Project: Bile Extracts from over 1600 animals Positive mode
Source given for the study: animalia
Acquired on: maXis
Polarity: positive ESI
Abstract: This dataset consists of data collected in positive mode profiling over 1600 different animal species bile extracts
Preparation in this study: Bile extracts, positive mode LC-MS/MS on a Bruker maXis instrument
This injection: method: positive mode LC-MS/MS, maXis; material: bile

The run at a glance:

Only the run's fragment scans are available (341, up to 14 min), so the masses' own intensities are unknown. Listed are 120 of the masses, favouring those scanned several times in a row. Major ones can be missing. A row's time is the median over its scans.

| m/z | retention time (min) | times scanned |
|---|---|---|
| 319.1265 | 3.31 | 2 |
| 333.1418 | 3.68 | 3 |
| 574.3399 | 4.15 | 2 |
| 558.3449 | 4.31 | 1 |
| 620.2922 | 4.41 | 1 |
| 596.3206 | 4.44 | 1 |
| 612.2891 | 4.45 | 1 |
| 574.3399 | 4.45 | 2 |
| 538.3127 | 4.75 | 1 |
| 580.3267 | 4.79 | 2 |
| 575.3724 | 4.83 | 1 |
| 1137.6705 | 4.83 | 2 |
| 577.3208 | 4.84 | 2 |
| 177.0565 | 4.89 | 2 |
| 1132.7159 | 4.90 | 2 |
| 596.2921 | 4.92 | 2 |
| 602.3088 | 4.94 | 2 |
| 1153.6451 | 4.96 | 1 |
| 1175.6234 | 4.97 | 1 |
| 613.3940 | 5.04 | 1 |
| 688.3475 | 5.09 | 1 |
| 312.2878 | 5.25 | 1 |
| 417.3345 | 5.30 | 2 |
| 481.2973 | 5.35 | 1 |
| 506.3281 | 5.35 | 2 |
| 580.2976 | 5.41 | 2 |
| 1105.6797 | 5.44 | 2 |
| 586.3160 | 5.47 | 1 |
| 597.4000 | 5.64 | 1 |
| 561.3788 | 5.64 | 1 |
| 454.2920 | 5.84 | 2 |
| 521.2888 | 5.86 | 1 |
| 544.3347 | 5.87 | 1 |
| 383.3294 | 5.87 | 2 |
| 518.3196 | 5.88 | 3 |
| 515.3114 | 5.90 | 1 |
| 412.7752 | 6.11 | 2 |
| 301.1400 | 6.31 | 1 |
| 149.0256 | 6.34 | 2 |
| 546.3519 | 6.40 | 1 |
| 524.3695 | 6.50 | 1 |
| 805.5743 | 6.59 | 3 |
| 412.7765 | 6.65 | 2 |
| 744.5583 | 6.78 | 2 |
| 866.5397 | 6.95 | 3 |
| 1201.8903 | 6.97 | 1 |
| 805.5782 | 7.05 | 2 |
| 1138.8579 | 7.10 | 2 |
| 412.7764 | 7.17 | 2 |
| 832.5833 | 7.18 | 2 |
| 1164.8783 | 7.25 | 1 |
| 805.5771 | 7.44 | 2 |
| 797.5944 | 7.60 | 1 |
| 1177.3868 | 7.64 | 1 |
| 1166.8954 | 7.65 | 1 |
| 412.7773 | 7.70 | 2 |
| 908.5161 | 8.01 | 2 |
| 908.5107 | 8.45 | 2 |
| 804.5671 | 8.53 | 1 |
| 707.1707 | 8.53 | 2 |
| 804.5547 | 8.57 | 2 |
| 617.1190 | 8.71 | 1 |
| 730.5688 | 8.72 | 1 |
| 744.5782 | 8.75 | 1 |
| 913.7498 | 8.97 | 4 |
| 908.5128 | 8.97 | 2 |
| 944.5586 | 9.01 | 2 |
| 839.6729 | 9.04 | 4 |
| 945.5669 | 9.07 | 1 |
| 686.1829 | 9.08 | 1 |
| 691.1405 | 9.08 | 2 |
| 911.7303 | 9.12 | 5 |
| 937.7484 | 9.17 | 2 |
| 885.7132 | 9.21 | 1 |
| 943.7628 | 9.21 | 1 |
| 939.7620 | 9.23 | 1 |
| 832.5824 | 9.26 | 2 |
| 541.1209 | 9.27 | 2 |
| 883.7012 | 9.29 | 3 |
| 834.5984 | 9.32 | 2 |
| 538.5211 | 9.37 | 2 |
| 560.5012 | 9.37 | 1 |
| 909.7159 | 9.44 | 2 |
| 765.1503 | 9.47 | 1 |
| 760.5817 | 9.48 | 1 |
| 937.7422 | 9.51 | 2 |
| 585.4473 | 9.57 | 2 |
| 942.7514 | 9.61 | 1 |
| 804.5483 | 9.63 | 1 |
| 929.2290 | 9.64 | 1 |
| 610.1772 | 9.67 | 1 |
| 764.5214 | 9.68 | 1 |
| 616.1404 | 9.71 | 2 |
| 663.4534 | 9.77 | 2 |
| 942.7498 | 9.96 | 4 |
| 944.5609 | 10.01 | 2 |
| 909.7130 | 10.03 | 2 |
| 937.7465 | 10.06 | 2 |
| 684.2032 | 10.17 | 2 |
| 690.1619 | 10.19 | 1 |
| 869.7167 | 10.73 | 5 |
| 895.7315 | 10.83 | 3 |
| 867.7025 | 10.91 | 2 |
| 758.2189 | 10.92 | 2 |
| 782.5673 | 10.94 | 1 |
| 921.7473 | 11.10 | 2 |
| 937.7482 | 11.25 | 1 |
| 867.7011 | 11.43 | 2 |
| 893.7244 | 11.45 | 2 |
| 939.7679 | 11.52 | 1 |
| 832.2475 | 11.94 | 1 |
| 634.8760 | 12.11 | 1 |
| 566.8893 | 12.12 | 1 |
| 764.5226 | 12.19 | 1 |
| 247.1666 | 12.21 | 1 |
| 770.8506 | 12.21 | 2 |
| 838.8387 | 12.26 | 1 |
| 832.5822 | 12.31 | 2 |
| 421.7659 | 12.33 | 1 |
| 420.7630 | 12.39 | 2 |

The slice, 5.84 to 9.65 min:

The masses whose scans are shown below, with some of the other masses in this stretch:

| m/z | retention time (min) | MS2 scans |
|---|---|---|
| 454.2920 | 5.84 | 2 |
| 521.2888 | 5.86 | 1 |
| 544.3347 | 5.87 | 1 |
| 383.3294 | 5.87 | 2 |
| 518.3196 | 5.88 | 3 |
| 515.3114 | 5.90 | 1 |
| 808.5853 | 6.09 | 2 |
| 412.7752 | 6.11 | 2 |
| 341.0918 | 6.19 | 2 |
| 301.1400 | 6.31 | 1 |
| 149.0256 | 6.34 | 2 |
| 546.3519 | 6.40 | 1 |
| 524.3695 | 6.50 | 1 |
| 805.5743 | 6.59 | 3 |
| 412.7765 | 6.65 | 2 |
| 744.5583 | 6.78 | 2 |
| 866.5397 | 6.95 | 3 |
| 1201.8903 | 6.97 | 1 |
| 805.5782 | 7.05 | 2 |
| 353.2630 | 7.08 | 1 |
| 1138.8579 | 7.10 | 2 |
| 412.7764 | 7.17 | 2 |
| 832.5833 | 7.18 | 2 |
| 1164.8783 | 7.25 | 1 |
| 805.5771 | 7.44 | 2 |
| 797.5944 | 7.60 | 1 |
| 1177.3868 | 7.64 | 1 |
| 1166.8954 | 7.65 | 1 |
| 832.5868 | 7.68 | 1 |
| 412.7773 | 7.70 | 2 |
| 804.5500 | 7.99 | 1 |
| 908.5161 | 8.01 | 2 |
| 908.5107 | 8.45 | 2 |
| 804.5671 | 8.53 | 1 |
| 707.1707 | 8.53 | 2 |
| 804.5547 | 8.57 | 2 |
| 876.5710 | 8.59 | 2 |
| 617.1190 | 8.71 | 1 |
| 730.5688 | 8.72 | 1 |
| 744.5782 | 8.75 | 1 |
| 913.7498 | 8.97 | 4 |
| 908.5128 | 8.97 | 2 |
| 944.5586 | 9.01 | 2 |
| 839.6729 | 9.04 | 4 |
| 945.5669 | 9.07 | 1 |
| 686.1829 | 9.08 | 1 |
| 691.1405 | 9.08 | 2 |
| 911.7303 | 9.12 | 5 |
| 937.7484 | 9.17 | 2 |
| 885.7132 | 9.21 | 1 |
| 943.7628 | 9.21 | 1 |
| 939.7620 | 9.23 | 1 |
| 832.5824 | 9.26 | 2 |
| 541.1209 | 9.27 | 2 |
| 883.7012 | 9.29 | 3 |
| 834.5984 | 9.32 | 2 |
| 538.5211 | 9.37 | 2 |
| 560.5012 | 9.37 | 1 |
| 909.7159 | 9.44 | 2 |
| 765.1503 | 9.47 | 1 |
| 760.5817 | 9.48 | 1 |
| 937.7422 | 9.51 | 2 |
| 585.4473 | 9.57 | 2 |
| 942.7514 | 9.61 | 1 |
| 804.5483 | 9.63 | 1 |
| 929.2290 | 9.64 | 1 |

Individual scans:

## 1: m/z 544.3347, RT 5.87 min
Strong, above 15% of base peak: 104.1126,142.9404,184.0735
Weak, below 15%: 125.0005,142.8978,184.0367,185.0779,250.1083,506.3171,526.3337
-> Ion C28H51NO7P+, likely [M+H]+ of C28H50NO7P; structure open.

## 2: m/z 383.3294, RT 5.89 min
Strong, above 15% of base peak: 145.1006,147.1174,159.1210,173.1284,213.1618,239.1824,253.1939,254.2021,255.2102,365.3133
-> Ion formula C27H43O+; adduct and structure open. This scan alone may not settle the call.
Candidates for C27H42O [M+H]+, with the chance of each: 7-dehydrodesmosterol, CC(C)=CCCC(C)C1CCC2C3=CC=C4CC(O)CCC4(C)C3CCC21C: 10% | C=C(C)CC=CC(C)C1CCC2C3CC=C4CC(O)CCC4(C)C3CCC12C: 6% | Cholesta-5,20,24-trien-3-ol, (3.beta.)-, C=C(CCC=C(C)C)C1CCC2C3CC=C4CC(O)CCC4(C)C3CCC12C: 4% | not listed: 80%
Assigned peaks: 145.1006 C11H13+ | 147.1174 C11H15+ | 213.1618 C16H21+ loss of C11H22O | 253.1939 C19H25+ loss of C8H18O | 255.2102 C19H27+ loss of C8H16O

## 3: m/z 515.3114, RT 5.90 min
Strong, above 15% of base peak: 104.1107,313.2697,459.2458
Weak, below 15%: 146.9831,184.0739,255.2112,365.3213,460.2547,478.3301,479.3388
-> Best ion formula, uncertain: C29H48KO5+. This ion alone may not settle the call.
Assigned peaks: 146.9831 C6H4KO2+ | 255.2112 C19H27+ | 365.3213 C27H41+ | 459.2458 C25H40KO5+ loss of C4H8

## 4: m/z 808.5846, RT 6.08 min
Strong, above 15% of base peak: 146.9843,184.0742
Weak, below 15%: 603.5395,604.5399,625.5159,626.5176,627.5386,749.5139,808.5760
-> Probably PC 38:5, C46H82NO8P, as [M+H]+. This scan alone may not settle the call.
Assigned peaks: 146.9843 C4H4O4P+ | 749.5139 C43H74O8P+ loss of C3H9N | 808.5760 C46H83NO8P+ (precursor)

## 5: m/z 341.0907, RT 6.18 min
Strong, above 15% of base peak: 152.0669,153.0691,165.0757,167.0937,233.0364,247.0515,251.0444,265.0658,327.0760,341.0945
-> Best ion formula, uncertain: C19H18O4P+.

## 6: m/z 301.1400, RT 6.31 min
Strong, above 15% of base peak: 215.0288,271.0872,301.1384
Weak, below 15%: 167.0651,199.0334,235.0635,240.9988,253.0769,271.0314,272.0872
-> Best ion formula, uncertain: C16H22NaO4+.

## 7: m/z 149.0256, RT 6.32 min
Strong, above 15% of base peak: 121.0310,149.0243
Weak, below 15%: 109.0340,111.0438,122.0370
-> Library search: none. Tentative formulas, best first: C5H9O3S+, score 0.25. Losses from the precursor: CO to 121.0310.

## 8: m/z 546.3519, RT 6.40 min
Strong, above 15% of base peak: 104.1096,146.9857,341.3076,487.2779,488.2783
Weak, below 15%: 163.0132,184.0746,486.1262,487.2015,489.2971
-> Tentatively the lipid LPC 18:0 (C26H54NO7P, [M+Na]+).
Assigned peaks: 487.2779 C23H45NaO7P+ loss of C3H9N

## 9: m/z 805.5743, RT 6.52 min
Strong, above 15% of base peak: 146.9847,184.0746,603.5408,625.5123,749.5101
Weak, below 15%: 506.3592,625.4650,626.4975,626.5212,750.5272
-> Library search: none. No formula scored well. Losses from the precursor: C4H8 to 749.5101, C6H12O6 to 625.5123.

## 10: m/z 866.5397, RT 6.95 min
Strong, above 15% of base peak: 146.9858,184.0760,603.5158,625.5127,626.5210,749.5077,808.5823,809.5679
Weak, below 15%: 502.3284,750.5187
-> Best ion formula, uncertain: C41H82NNaO14P+. This ion alone may not settle the call.
Assigned peaks: 184.0760 C12H10NO+

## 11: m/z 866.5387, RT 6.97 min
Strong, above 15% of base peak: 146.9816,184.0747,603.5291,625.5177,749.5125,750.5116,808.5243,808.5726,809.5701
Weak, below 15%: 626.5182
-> Best ion formula, uncertain: C41H82NNaO14P+. This ion alone may not settle the call.
Assigned peaks: 146.9816 C2H5NaO4P+ | 749.5125 C36H78O13P+ loss of C5H4NNaO

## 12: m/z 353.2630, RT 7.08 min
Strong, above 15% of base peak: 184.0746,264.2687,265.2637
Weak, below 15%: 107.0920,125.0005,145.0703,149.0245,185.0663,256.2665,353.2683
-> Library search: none. Tentative formulas, best first: C20H37N2OS+, score 0.12.

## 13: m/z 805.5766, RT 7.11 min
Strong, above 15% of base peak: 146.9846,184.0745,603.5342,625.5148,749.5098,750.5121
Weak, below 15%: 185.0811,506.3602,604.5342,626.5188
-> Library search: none. No formula scored well. Losses from the precursor: C4H8 to 749.5098, C6H12O6 to 625.5148.

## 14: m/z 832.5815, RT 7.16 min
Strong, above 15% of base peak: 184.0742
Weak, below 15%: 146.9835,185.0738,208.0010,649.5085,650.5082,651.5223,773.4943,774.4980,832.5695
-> Best ion formula, uncertain: C46H84NNaO8P+.
Assigned peaks: 146.9835 C4H4O4P+

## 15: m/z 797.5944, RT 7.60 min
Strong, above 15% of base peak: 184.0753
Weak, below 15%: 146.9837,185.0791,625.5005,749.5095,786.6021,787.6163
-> Best ion formula, uncertain: C45H83NO8P+.

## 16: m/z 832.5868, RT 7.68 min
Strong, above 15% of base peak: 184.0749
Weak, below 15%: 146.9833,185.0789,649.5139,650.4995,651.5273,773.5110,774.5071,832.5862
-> Ion C48H83NO8P+, likely [M+H]+ of C48H82NO8P; structure open. Class: Glycerophospholipids.
Assigned peaks: 146.9833 C4H4O4P+ | 184.0749 C12H10NO+ | 774.5071 C44H73NO8P+ loss of C4H10 | 832.5862 C48H83NO8P+ (precursor)

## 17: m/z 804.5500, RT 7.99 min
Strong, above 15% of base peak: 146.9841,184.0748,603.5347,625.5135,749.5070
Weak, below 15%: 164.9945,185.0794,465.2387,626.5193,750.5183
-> Best ion formula, uncertain: C44H80NNaO8P+. Class: Glycerophospholipids.
Assigned peaks: 146.9841 C4H4O4P+

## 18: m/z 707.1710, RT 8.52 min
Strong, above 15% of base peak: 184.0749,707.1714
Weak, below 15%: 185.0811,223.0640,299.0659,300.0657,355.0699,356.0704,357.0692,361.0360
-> Likely siloxane background ion. This scan alone may not settle the call.

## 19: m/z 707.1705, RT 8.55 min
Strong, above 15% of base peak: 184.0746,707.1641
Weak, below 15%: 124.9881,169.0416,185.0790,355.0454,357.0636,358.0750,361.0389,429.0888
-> Likely siloxane background ion. This scan alone may not settle the call.

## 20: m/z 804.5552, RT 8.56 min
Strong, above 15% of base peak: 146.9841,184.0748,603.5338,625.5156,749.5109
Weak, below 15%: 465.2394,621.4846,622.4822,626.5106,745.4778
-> Ion C46H79NO8P+, likely [M+H]+ of C46H78NO8P; structure open. This scan alone may not settle the call.
Assigned peaks: 146.9841 C4H4O4P+ | 465.2394 C25H38O6P+ | 603.5338 C39H71O4+ | 745.4778 C43H70O8P+ loss of C3H9N | 749.5109 C43H74O8P+ loss of C3H5N

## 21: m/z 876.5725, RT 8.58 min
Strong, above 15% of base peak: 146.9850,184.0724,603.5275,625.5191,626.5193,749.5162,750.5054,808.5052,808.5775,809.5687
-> Best ion formula, uncertain: C47H84NNaO10P+. This ion alone may not settle the call.
Assigned peaks: 146.9850 C4H4O4P+ | 808.5052 C42H76NNaO10P+ loss of C5H8

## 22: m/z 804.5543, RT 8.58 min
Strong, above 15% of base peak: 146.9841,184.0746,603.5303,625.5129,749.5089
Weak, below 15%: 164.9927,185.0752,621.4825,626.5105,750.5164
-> Ion C46H79NO8P+, likely [M+H]+ of C46H78NO8P; structure open. This scan alone may not settle the call.
Assigned peaks: 146.9841 C4H4O4P+ | 749.5089 C43H74O8P+ loss of C3H5N | 750.5164 C46H73NO5P+ loss of 3 H2O

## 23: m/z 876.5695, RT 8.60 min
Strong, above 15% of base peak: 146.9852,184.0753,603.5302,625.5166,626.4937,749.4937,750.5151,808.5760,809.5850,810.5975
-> Best ion formula, uncertain: C47H84NNaO10P+. This ion alone may not settle the call.
Assigned peaks: 146.9852 C4H4O4P+ | 184.0753 C12H10NO+

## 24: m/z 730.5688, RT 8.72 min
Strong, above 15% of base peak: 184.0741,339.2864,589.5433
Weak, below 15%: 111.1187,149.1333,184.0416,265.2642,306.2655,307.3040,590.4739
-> Best ion formula, uncertain: C41H81NO7P+.
Assigned peaks: 149.1333 C11H17+ | 306.2655 C16H36NO4+ | 339.2864 C21H39O3+

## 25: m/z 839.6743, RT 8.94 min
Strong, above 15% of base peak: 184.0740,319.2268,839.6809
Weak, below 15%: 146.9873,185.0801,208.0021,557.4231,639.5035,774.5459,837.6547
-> Best ion formula, uncertain: C47H95N2NaO6P+. What was isolated is the M+2 isotope of that ion.

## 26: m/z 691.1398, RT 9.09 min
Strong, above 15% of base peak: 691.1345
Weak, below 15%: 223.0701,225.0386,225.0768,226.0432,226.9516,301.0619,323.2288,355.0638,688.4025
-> Likely inorganic or metal-containing ion. This scan alone may not settle the call.

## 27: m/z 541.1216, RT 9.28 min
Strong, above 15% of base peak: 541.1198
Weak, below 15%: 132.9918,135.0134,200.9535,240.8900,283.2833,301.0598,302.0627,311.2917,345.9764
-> Likely siloxane background ion. This scan alone may not settle the call.

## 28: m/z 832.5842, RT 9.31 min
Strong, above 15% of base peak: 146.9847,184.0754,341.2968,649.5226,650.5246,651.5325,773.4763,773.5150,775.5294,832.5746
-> Probably PC 40:7, C48H82NO8P, as [M+H]+.
Assigned peaks: 146.9847 C4H4O4P+ | 184.0754 C12H10NO+ | 649.5226 C43H69O4+ loss of C5H14NO4P | 773.5150 C45H74O8P+ loss of C3H9N | 775.5294 C45H76O8P+ loss of C3H7N | 832.5746 C48H83NO8P+ (precursor)

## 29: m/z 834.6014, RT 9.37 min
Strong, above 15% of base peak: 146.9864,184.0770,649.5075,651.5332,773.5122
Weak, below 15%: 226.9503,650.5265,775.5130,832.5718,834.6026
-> Ion C48H85NO8P+, likely [M+H]+ of C48H84NO8P; structure open. Class: Glycerophospholipids.
Assigned peaks: 184.0770 C12H10NO+ | 834.6026 C48H85NO8P+ (precursor)

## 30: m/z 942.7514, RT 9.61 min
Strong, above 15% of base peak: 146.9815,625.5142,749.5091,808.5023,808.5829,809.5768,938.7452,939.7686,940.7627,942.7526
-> Best ion formula, uncertain: C61H100NO6+. Some main peaks are unassigned, so the spectrum may be mixed.

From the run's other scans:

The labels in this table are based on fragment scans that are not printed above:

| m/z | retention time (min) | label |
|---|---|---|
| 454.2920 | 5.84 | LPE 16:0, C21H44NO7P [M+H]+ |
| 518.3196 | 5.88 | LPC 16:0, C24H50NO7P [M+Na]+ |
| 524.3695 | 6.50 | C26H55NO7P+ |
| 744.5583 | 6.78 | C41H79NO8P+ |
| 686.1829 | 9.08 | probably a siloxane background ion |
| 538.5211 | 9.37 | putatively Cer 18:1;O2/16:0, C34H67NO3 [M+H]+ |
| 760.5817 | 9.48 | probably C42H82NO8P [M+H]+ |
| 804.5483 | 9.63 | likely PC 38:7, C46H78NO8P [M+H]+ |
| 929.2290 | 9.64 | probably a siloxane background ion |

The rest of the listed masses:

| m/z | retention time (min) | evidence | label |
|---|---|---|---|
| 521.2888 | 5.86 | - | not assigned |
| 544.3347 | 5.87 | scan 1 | probably C28H50NO7P [M+H]+ |
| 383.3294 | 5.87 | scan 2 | probably C27H43O+ |
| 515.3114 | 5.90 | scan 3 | tentatively C29H48KO5+ |
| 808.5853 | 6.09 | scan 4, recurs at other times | likely PC 38:5, C46H82NO8P [M+H]+ (perhaps background, or a peak's tail) |
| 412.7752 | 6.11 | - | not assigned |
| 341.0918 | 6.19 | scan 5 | tentatively C19H18O4P+ |
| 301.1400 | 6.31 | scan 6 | tentatively C16H22NaO4+ |
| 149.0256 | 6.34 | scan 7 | not assigned |
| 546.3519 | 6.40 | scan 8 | tentatively LPC 18:0, C26H54NO7P [M+Na]+ |
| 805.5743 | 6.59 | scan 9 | not assigned |
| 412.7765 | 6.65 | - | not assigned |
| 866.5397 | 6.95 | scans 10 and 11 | tentatively C41H82NNaO14P+ |
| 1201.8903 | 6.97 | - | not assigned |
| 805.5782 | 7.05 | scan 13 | not assigned |
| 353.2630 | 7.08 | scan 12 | not assigned |
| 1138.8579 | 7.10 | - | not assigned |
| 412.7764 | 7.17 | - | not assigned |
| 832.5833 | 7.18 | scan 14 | tentatively C46H84NNaO8P+ |
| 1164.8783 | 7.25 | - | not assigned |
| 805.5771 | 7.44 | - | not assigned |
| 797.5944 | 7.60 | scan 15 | perhaps an isotope peak of C45H83NO8P+ |
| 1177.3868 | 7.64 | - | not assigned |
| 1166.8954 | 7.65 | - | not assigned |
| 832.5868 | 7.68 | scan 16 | probably C48H82NO8P [M+H]+ |
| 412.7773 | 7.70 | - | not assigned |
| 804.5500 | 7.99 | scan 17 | tentatively C44H80NNaO8P+ |
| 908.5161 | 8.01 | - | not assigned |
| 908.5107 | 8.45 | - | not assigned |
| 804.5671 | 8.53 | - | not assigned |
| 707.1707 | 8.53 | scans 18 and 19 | probably a siloxane background ion |
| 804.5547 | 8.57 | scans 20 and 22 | probably C46H78NO8P [M+H]+ |
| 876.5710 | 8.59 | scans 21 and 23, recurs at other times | tentatively C47H84NNaO10P+ (perhaps background, or a peak's tail) |
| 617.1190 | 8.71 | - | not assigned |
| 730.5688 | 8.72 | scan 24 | tentatively C41H81NO7P+ |
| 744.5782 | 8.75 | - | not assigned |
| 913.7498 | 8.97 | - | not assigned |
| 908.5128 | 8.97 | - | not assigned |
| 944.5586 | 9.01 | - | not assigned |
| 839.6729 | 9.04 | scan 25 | perhaps an isotope peak of C47H95N2NaO6P+ |
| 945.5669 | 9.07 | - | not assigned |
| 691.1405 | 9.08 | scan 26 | probably an inorganic or metal-containing ion |
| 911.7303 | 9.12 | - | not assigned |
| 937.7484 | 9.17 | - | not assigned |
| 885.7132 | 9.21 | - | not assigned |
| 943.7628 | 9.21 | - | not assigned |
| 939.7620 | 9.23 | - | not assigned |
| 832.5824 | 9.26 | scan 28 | likely PC 40:7, C48H82NO8P [M+H]+ |
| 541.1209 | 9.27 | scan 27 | probably a siloxane background ion |
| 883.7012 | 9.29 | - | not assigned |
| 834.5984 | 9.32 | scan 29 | probably C48H84NO8P [M+H]+ |
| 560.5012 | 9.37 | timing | probably [M+Na]+ of the molecule that gives 538.5211 (putatively Cer 18:1;O2/16:0) |
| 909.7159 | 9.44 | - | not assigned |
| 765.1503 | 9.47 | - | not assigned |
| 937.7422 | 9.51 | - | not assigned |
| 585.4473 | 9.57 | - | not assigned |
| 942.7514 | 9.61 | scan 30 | tentatively C61H100NO6+ (the spectrum may be mixed) |

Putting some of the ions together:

- At 9.37 min, 2 masses probably come from one molecule, putatively Cer 18:1;O2/16:0 (C34H67NO3): 538.5211 [M+H]+ and 560.5012 [M+Na]+.